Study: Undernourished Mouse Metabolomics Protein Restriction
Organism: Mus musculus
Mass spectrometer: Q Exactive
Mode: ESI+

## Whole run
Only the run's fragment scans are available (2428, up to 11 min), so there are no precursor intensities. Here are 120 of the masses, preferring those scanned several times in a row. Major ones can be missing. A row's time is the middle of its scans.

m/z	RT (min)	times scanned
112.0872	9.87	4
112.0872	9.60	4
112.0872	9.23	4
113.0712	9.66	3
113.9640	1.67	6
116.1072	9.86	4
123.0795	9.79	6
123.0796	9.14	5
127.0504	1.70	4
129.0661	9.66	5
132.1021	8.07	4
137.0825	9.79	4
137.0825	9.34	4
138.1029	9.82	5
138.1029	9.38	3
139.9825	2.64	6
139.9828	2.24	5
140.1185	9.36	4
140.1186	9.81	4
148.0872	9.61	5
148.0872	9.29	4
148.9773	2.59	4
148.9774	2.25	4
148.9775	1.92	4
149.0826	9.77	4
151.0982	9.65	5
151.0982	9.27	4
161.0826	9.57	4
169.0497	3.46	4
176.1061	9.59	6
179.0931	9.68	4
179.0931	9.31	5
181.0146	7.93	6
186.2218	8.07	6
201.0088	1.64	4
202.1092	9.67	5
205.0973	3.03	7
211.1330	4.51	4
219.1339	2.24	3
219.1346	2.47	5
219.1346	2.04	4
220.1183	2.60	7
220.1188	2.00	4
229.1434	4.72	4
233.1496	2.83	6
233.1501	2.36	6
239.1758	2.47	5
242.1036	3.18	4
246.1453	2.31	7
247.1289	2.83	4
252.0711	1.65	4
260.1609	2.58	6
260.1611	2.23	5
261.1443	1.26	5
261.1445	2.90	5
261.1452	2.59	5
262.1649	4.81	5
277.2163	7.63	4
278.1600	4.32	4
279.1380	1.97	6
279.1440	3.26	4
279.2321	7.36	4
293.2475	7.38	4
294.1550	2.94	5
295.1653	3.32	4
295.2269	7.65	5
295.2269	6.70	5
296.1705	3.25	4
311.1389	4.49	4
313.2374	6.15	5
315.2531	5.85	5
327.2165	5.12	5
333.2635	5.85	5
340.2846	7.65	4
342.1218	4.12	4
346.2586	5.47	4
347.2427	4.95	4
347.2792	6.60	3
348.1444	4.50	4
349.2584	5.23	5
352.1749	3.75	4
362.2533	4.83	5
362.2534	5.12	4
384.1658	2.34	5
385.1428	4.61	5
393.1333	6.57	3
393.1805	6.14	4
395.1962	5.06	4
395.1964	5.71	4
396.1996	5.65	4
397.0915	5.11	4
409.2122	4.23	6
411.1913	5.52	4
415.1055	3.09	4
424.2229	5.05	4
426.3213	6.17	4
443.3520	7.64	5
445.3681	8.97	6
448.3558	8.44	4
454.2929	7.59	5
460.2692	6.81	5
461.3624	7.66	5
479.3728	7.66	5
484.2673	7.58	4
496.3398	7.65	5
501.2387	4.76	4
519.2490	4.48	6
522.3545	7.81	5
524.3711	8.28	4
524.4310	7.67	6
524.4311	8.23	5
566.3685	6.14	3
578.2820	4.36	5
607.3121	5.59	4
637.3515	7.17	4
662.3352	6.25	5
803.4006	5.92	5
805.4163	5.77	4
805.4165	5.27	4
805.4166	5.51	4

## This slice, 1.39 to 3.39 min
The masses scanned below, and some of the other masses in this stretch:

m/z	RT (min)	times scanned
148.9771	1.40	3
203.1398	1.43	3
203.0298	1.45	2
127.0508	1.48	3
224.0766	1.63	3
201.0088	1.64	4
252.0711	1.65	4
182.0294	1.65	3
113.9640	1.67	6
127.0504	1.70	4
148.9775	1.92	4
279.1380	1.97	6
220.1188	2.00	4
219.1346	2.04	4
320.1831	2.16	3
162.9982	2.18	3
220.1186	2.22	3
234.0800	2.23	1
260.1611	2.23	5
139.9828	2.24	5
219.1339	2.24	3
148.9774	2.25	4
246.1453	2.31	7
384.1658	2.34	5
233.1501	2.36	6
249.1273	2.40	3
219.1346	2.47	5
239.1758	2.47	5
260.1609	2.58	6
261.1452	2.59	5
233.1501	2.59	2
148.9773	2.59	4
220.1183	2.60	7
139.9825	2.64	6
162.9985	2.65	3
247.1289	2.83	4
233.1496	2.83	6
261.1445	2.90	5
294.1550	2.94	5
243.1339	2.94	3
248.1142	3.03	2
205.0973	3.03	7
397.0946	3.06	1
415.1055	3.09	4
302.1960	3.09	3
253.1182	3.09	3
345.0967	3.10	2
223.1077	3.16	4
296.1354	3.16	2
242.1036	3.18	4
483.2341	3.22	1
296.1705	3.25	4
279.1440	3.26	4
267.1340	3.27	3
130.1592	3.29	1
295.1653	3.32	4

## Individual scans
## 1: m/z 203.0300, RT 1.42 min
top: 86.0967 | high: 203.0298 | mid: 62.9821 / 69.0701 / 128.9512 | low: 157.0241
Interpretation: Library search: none. No formula scored well.

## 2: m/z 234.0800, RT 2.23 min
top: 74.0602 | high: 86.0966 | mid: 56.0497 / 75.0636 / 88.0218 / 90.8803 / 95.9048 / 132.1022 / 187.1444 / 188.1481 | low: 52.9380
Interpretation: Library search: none. Formula candidates: C9H16NO4S+, score 0.43. Neutral losses: C6H10O4 to 88.0218. By mass alone: 132.1022 C6H14NO2+, 86.0966 C5H12N+, 74.0602 C3H8NO+, 56.0497 C3H6N+.

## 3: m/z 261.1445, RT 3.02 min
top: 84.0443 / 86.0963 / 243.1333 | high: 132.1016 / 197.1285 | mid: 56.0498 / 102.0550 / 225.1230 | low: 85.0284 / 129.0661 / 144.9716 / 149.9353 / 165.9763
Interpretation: Likely formula C11H20N2O5 ([M+H]+, ion C11H21N2O5+). Confidence 0.98. Likely class: Carboxylic acids and derivatives.
Peak assignments: 243.1333 C11H19N2O4+ (H2O lost); 225.1230 C11H17N2O3+ (2 H2O lost); 197.1285 C10H17N2O2+ (CH2O2 + H2O lost); 132.1016 C6H14NO2+; 129.0661 C5H9N2O2+; 102.0550 C4H8NO2+; 86.0963 C5H12N+; 85.0284 C4H5O2+; 84.0443 C4H6NO+; 56.0498 C3H6N+
Structure candidates for C11H20N2O5 [M+H]+, most likely first: glutamylisoleucine, CCC(C)C(NC(=O)C(N)CCC(=O)O)C(=O)O, p=43%; Glu-Leu, CC(C)CC(NC(=O)C(N)CCC(=O)O)C(=O)O, p=3%; gamma-Glu-Ile, CCC(C)C(NC(=O)CCC(N)C(=O)O)C(=O)O, p=3%; none of these, p=51%

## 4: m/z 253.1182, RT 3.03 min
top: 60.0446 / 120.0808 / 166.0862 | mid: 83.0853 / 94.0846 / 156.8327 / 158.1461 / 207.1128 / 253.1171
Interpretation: Ser-phe, NC(CO)C(=O)NC(Cc1ccccc1)C(=O)O or a close isomer (C12H16N2O4, [M+H]+). Confidence 0.92. Likely class: Carboxylic acids and derivatives.
Peak assignments: 253.1171 C12H17N2O4+ (precursor); 207.1128 C11H15N2O2+ (CH2O2 lost); 166.0862 C9H12NO2+ (C3H5NO2 lost); 120.0808 C8H10N+; 83.0853 C6H11+; 60.0446 C2H6NO+

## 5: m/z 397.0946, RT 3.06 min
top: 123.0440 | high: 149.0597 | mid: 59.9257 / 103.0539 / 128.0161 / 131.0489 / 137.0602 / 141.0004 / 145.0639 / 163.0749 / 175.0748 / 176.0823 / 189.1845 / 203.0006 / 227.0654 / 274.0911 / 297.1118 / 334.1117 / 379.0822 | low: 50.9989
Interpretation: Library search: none. Formula candidates: C20H18N2O5P+, score 0.82. Top candidate: [M+H]+ of C20H17N2O5P. If C20H18N2O5P+: fragments: 175.0748 C11H11O2+, 163.0749 C10H11O2+, 149.0597 C9H9O2+, 145.0639 C10H9O+, 137.0602 C8H9O2+, 131.0489 C9H7O+, 123.0440 C7H7O2+, 103.0539 C8H7+.

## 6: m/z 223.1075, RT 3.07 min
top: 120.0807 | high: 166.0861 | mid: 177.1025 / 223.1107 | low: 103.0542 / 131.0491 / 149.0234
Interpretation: Level 2: Glycyl-L-phenylalanine | C11H14N2O3 | [M+H]+ | NCC(=O)NC(Cc1ccccc1)C(=O)O. Compound class: Carboxylic acids and derivatives.
Peak assignments: 177.1025 C10H13N2O+ (CH2O2 lost); 166.0861 C9H12NO2+ (*NC(Cc1ccccc1)C(=O)O); 131.0491 C9H7O+ (C2H8N2O2 lost); 120.0807 C8H10N+ phenylalanine immonium; 103.0542 C8H7+

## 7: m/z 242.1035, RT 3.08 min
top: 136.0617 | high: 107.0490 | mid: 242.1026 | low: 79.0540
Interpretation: Likely formula C12H11N5O ([M+H]+, ion C12H12N5O+). Confidence 1.00. Likely class: Imidazopyrimidines.
Peak assignments: 242.1026 C12H12N5O+ (precursor); 136.0617 C5H6N5+; 107.0490 C7H7O+

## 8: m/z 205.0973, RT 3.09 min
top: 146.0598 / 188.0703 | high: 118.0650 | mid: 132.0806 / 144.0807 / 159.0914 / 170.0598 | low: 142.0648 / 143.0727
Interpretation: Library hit: Tryptophan; C11H12N2O2; [M+H]+; NC(Cc1c[nH]c2ccccc12)C(=O)O. Regioisomers cannot be ruled out by MS2. Compound class: Organoheterocyclic compounds > Indoles and derivatives.
Peak assignments: 188.0703 C11H10NO2+ (NH3 lost); 170.0598 C11H8NO+ (H2O + NH3 lost); 159.0914 C10H11N2+ tryptophan immonium; 146.0598 C9H8NO+ (C2H5NO lost); 144.0807 C10H10N+ (CH3NO2 lost); 142.0648 C10H8N+ (CH5NO2 lost); 132.0806 C9H10N+ (*Cc1c[nH]c2ccccc12); 118.0650 C8H8N+ (*c1c[nH]c2ccccc12)

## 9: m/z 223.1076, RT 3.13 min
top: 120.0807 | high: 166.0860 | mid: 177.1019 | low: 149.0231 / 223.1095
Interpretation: [M+H]+, C11H14N2O3, NCC(=O)NC(Cc1ccccc1)C(=O)O, Glycyl-L-phenylalanine [level 2]. Belongs to Organic acids and derivatives / Carboxylic acids and derivatives.
Peak assignments: 223.1095 C11H15N2O3+ (precursor); 177.1019 C10H13N2O+ (CH2O2 lost); 166.0860 C9H12NO2+ (*NC(Cc1ccccc1)C(=O)O); 120.0807 C8H10N+ phenylalanine immonium

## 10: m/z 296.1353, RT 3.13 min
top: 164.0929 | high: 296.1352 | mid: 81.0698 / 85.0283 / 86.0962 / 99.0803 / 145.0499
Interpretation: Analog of Puromycin aminonucleoside (CN(C)c1ncnc2c1ncn2C1OC(CO)C(N)C1O); mass difference +0.9840, +O -HN. So [M+H]+ of C12H17N5O4. Treat the relationship as a lead only.
Peak assignments: 296.1352 C12H18N5O4+ (precursor); 164.0929 C7H10N5+; 85.0283 C4H5O2+

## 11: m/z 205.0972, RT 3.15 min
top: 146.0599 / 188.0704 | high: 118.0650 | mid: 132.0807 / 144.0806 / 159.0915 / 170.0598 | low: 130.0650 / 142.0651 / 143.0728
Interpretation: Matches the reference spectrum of Tryptophan. Formula C11H12N2O2, ion [M+H]+, structure NC(Cc1c[nH]c2ccccc12)C(=O)O. Class: Organoheterocyclic compounds / Indoles and derivatives.
Peak assignments: 188.0704 C11H10NO2+ (NH3 lost); 170.0598 C11H8NO+ (H2O + NH3 lost); 159.0915 C10H11N2+ tryptophan immonium; 146.0599 C9H8NO+ (C2H5NO lost); 144.0806 C10H10N+ (CH3NO2 lost); 142.0651 C10H8N+ (CH5NO2 lost); 132.0807 C9H10N+ (*Cc1c[nH]c2ccccc12); 130.0650 C9H8N+ indolylmethyl (quinolinium); 118.0650 C8H8N+ (*c1c[nH]c2ccccc12)

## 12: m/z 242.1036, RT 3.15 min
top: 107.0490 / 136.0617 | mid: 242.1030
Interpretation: Likely formula C12H11N5O ([M+H]+, ion C12H12N5O+). Confidence 1.00. Likely class: Imidazopyrimidines.
Peak assignments: 242.1030 C12H12N5O+ (precursor); 136.0617 C5H6N5+; 107.0490 C7H7O+

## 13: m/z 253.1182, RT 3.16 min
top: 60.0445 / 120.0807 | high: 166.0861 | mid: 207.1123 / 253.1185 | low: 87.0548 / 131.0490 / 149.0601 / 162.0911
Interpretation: [M+H]+ of C12H16N2O4. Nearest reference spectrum Ser-phe, NC(CO)C(=O)NC(Cc1ccccc1)C(=O)O; the fit is partial, so an isomer is as likely. Compound class: Organic acids and derivatives > Carboxylic acids and derivatives.
Peak assignments: 253.1185 C12H17N2O4+ (precursor); 207.1123 C11H15N2O2+ (CH2O2 lost); 166.0861 C9H12NO2+ (C3H5NO2 lost); 162.0911 C10H12NO+ (C2H5NO3 lost); 149.0601 C9H9O2+; 131.0490 C9H7O+; 120.0807 C8H10N+; 87.0548 C3H7N2O+; 60.0445 C2H6NO+

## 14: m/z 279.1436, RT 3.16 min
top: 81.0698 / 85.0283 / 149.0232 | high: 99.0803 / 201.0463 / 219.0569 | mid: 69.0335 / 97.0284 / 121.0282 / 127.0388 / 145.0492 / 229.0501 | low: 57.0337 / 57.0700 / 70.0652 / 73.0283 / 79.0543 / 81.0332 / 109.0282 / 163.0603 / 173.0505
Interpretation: Likely formula C12H22O7 ([M+H]+, ion C12H23O7+). Confidence 0.99. Likely class: Organooxygen compounds.
Peak assignments: 149.0232 C8H5O3+; 145.0492 C6H9O4+; 127.0388 C6H7O3+; 121.0282 C7H5O2+; 109.0282 C6H5O2+; 99.0803 C6H11O+; 97.0284 C5H5O2+; 85.0283 C4H5O2+; 81.0698 C6H9+; 69.0335 C4H5O+; 57.0700 C4H9+; 57.0337 C3H5O+
Structure candidates for C12H22O7 [M+H]+, most likely first: OCC1OC(OC2CCC(O)CC2)C(O)C(O)C1O, p=14%; OCC1OC(OC2CCCCC2O)C(O)C(O)C1O (in silico), p=9%; none of these, p=77%

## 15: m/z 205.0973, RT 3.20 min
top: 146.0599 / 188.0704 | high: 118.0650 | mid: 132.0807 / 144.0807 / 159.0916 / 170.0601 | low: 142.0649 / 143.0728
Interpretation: Tryptophan, C11H12N2O2, [M+H]+, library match (level 2). SMILES NC(Cc1c[nH]c2ccccc12)C(=O)O. (Indoles and derivatives).
Peak assignments: 188.0704 C11H10NO2+ (NH3 lost); 170.0601 C11H8NO+ (H2O + NH3 lost); 159.0916 C10H11N2+ tryptophan immonium; 146.0599 C9H8NO+ (C2H5NO lost); 144.0807 C10H10N+ (CH3NO2 lost); 142.0649 C10H8N+ (CH5NO2 lost); 132.0807 C9H10N+ (*Cc1c[nH]c2ccccc12); 118.0650 C8H8N+ (*c1c[nH]c2ccccc12)

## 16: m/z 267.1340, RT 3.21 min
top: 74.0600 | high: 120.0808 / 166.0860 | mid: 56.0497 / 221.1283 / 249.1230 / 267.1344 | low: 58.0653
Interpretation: H-Thr-Phe-OH, C13H18N2O4, [M+H]+, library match (level 2). SMILES CC(O)C(N)C(=O)NC(Cc1ccccc1)C(=O)O. Compound class: Organic acids and derivatives / Carboxylic acids and derivatives.
Peak assignments: 267.1344 C13H19N2O4+ (precursor); 249.1230 C13H17N2O3+ (H2O lost); 221.1283 C12H17N2O2+ (CH2O2 lost); 166.0860 C9H12NO2+ (*NC(Cc1ccccc1)C(=O)O); 120.0808 C8H10N+ phenylalanine immonium; 74.0600 C3H8NO+; 58.0653 C3H8N+; 56.0497 C3H6N+

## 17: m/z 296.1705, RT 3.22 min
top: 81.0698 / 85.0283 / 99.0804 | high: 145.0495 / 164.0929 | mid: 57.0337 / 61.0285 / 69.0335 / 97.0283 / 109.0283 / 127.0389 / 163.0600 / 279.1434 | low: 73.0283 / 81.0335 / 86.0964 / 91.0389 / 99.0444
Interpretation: Elutes with scan 14, and together they fit one molecule, C12H22O7, as [M+H]+ there and [M+NH4]+ here. That would make the ion C12H26NO7+.
Peak assignments: 279.1434 C12H23O7+ (NH3 lost); 163.0600 C6H11O5+; 145.0495 C6H9O4+; 127.0389 C6H7O3+; 109.0283 C6H5O2+; 99.0804 C6H11O+; 97.0283 C5H5O2+; 91.0389 C3H7O3+; 85.0283 C4H5O2+; 81.0698 C6H9+; 73.0283 C3H5O2+; 69.0335 C4H5O+; 61.0285 C2H5O2+; 57.0337 C3H5O+
Structure candidates for C12H22O7 [M+NH4]+, most likely first: OCC1OC(OC2CCCCC2O)C(O)C(O)C1O (in silico), p=14%; OCC1OC(OC2CCC(O)CC2)C(O)C(O)C1O, p=10%; none of these, p=76%

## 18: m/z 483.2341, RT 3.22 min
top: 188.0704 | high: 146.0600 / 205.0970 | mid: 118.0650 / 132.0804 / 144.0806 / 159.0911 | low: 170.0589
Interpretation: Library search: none. Formula candidates: C23H35N2O9+, score 0.59. If C23H35N2O9+: fragment formulas: 205.0970 C11H13N2O2+, 188.0704 C11H10NO2+, 159.0911 C10H11N2+, 146.0600 C9H8NO+, 144.0806 C10H10N+, 132.0804 C9H10N+, 118.0650 C8H8N+.

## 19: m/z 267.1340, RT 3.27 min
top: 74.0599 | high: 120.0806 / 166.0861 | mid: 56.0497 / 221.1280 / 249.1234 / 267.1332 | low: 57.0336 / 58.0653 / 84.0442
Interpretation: Level 2: H-Thr-Phe-OH | C13H18N2O4 | [M+H]+ | CC(O)C(N)C(=O)NC(Cc1ccccc1)C(=O)O. Belongs to Carboxylic acids and derivatives.
Peak assignments: 267.1332 C13H19N2O4+ (precursor); 249.1234 C13H17N2O3+ (H2O lost); 221.1280 C12H17N2O2+ (CH2O2 lost); 166.0861 C9H12NO2+ (*NC(Cc1ccccc1)C(=O)O); 120.0806 C8H10N+ phenylalanine immonium; 84.0442 C4H6NO+; 74.0599 C3H8NO+; 58.0653 C3H8N+; 57.0336 C3H5O+; 56.0497 C3H6N+

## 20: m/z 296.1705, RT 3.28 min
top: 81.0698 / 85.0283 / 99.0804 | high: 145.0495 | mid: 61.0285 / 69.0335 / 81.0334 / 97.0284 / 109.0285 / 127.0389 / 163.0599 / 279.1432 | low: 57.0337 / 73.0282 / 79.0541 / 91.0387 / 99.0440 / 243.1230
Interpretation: Comes out with scan 14, and the two masses fit one molecule, C12H22O7, as [M+H]+ there and [M+NH4]+ here. So this ion is probably C12H26NO7+.
Peak assignments: 279.1432 C12H23O7+ (NH3 lost); 163.0599 C6H11O5+; 145.0495 C6H9O4+; 127.0389 C6H7O3+; 109.0285 C6H5O2+; 99.0804 C6H11O+; 99.0440 C5H7O2+; 97.0284 C5H5O2+; 85.0283 C4H5O2+; 81.0698 C6H9+; 81.0334 C5H5O+; 69.0335 C4H5O+; 61.0285 C2H5O2+; 57.0337 C3H5O+
Structure candidates for C12H22O7 [M+NH4]+, most likely first: OCC1OC(OC2CCCCC2O)C(O)C(O)C1O (in silico), p=14%; OCC1OC(OC2CCC(O)CC2)C(O)C(O)C1O, p=10%; none of these, p=76%

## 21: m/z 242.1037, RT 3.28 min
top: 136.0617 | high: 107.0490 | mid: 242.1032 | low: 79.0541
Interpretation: Likely formula C12H11N5O ([M+H]+, ion C12H12N5O+). Confidence 1.00. Likely class: Imidazopyrimidines.
Peak assignments: 242.1032 C12H12N5O+ (precursor); 136.0617 C5H6N5+; 107.0490 C7H7O+

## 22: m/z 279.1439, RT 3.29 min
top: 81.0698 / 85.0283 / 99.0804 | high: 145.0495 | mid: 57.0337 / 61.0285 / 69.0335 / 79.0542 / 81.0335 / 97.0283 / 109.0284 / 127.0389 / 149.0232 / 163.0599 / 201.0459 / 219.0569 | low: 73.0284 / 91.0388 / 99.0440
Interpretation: Likely formula C12H22O7 ([M+H]+, ion C12H23O7+). Confidence 0.99. Likely class: Organooxygen compounds.
Peak assignments: 163.0599 C6H11O5+; 149.0232 C8H5O3+; 145.0495 C6H9O4+; 127.0389 C6H7O3+; 109.0284 C6H5O2+; 99.0804 C6H11O+; 99.0440 C5H7O2+; 97.0283 C5H5O2+; 91.0388 C3H7O3+; 85.0283 C4H5O2+; 81.0698 C6H9+; 81.0335 C5H5O+; 79.0542 C6H7+; 69.0335 C4H5O+; 61.0285 C2H5O2+; 57.0337 C3H5O+
Structure candidates for C12H22O7 [M+H]+, most likely first: OCC1OC(OC2CCC(O)CC2)C(O)C(O)C1O, p=14%; OCC1OC(OC2CCCCC2O)C(O)C(O)C1O (in silico), p=9%; none of these, p=77%

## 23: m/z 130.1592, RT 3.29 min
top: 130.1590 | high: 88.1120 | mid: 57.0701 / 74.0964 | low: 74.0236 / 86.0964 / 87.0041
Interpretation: Composition C8H20N+; not identified further. Confidence 1.00. Likely class: Organonitrogen compounds.
Peak assignments: 130.1590 C8H20N+ (precursor); 88.1120 C5H14N+ (C3H6 lost); 74.0964 C4H12N+ (C4H8 lost); 57.0701 C4H9+ (C4H11N lost)

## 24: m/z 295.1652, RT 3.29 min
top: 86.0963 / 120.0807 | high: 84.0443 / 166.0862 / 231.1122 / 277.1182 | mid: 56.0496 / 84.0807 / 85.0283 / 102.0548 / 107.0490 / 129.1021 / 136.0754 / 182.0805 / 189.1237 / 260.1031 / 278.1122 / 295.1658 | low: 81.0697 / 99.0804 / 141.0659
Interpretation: Likely formula C15H22N2O4 ([M+H]+, ion C15H23N2O4+). Confidence 0.95. Likely class: Carboxylic acids and derivatives.
Peak assignments: 295.1658 C15H23N2O4+ (precursor); 231.1122 C13H15N2O2+; 189.1237 C8H17N2O3+; 182.0805 C9H12NO3+; 166.0862 C9H12NO2+; 136.0754 C8H10NO+; 129.1021 C6H13N2O+; 120.0807 C8H10N+; 107.0490 C7H7O+; 102.0548 C4H8NO2+; 99.0804 C6H11O+; 86.0963 C5H12N+; 85.0283 C4H5O2+; 84.0807 C5H10N+; 84.0443 C4H6NO+; 56.0496 C3H6N+

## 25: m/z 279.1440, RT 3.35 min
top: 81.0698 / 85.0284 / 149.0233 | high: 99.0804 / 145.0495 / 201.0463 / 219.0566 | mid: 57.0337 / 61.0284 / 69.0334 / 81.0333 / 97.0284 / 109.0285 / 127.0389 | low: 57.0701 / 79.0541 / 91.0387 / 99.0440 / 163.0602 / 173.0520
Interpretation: Likely formula C12H22O7 ([M+H]+, ion C12H23O7+). Confidence 0.99. Likely class: Organooxygen compounds.
Peak assignments: 163.0602 C6H11O5+; 149.0233 C8H5O3+; 145.0495 C6H9O4+; 127.0389 C6H7O3+; 109.0285 C6H5O2+; 99.0804 C6H11O+; 99.0440 C5H7O2+; 97.0284 C5H5O2+; 85.0284 C4H5O2+; 81.0698 C6H9+; 81.0333 C5H5O+; 79.0541 C6H7+; 69.0334 C4H5O+; 61.0284 C2H5O2+; 57.0701 C4H9+; 57.0337 C3H5O+
Structure candidates for C12H22O7 [M+H]+, most likely first: OCC1OC(OC2CCC(O)CC2)C(O)C(O)C1O, p=14%; OCC1OC(OC2CCCCC2O)C(O)C(O)C1O (in silico), p=9%; none of these, p=77%

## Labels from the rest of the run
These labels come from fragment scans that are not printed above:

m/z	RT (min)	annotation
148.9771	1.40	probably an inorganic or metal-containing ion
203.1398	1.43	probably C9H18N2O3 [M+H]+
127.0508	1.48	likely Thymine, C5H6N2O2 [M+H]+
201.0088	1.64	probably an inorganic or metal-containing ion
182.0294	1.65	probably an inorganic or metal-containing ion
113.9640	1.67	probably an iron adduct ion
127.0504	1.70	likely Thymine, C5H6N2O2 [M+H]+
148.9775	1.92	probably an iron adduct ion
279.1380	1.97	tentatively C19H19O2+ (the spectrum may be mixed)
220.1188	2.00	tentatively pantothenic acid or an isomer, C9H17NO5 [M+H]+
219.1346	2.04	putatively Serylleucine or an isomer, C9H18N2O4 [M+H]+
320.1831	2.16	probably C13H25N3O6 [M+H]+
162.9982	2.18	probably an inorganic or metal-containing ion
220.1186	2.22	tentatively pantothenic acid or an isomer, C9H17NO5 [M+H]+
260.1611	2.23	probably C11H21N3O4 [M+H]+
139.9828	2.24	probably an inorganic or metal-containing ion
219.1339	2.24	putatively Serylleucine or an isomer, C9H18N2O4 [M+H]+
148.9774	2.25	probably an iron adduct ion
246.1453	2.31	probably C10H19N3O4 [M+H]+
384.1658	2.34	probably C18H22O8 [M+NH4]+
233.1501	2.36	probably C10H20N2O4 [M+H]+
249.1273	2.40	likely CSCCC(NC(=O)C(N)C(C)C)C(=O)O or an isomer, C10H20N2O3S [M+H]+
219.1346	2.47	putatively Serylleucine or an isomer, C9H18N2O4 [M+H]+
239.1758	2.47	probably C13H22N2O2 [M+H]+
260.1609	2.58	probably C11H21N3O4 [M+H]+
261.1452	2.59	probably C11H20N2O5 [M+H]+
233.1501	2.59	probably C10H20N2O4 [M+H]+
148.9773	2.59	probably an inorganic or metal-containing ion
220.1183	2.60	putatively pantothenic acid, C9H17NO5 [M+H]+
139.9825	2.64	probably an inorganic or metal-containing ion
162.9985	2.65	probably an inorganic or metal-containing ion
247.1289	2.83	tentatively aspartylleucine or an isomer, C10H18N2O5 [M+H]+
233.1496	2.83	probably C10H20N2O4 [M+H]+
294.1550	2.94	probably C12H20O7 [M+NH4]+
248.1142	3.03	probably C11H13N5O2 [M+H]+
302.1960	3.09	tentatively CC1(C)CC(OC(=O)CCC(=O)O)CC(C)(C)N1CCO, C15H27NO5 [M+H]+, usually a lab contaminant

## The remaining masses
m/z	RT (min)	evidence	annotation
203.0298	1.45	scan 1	not assigned
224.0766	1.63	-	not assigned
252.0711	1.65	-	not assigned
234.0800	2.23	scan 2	not assigned
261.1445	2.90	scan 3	probably C11H20N2O5 [M+H]+
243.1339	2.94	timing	probably [M+H-H2O]+ of the molecule that gives 261.1445 (C11H20N2O5)
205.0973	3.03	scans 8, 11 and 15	putatively Tryptophan, C11H12N2O2 [M+H]+
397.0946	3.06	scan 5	not assigned
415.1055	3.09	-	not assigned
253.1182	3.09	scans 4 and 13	Ser-phe or an isomer, C12H16N2O4 [M+H]+
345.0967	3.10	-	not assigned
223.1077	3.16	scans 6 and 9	putatively Glycyl-L-phenylalanine, C11H14N2O3 [M+H]+
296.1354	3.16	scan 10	probably C12H17N5O4 [M+H]+
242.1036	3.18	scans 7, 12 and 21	probably C12H11N5O [M+H]+
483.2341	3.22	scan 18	not assigned
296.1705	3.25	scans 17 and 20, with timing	probably [M+NH4]+ of the molecule that gives 279.1440 (C12H22O7)
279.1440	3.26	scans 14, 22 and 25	probably C12H22O7 [M+H]+
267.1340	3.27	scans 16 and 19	putatively H-Thr-Phe-OH, C13H18N2O4 [M+H]+
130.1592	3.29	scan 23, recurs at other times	C8H20N+ (perhaps background, or a peak's tail)
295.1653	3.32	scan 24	probably C15H22N2O4 [M+H]+

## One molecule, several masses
- At 2.90 min, 2 masses probably come from one molecule, C11H20N2O5: 261.1445 [M+H]+ and 243.1339 [M+H-H2O]+.
- At 3.26 min, 2 masses probably come from one molecule, C12H22O7: 279.1440 [M+H]+ and 296.1705 [M+NH4]+.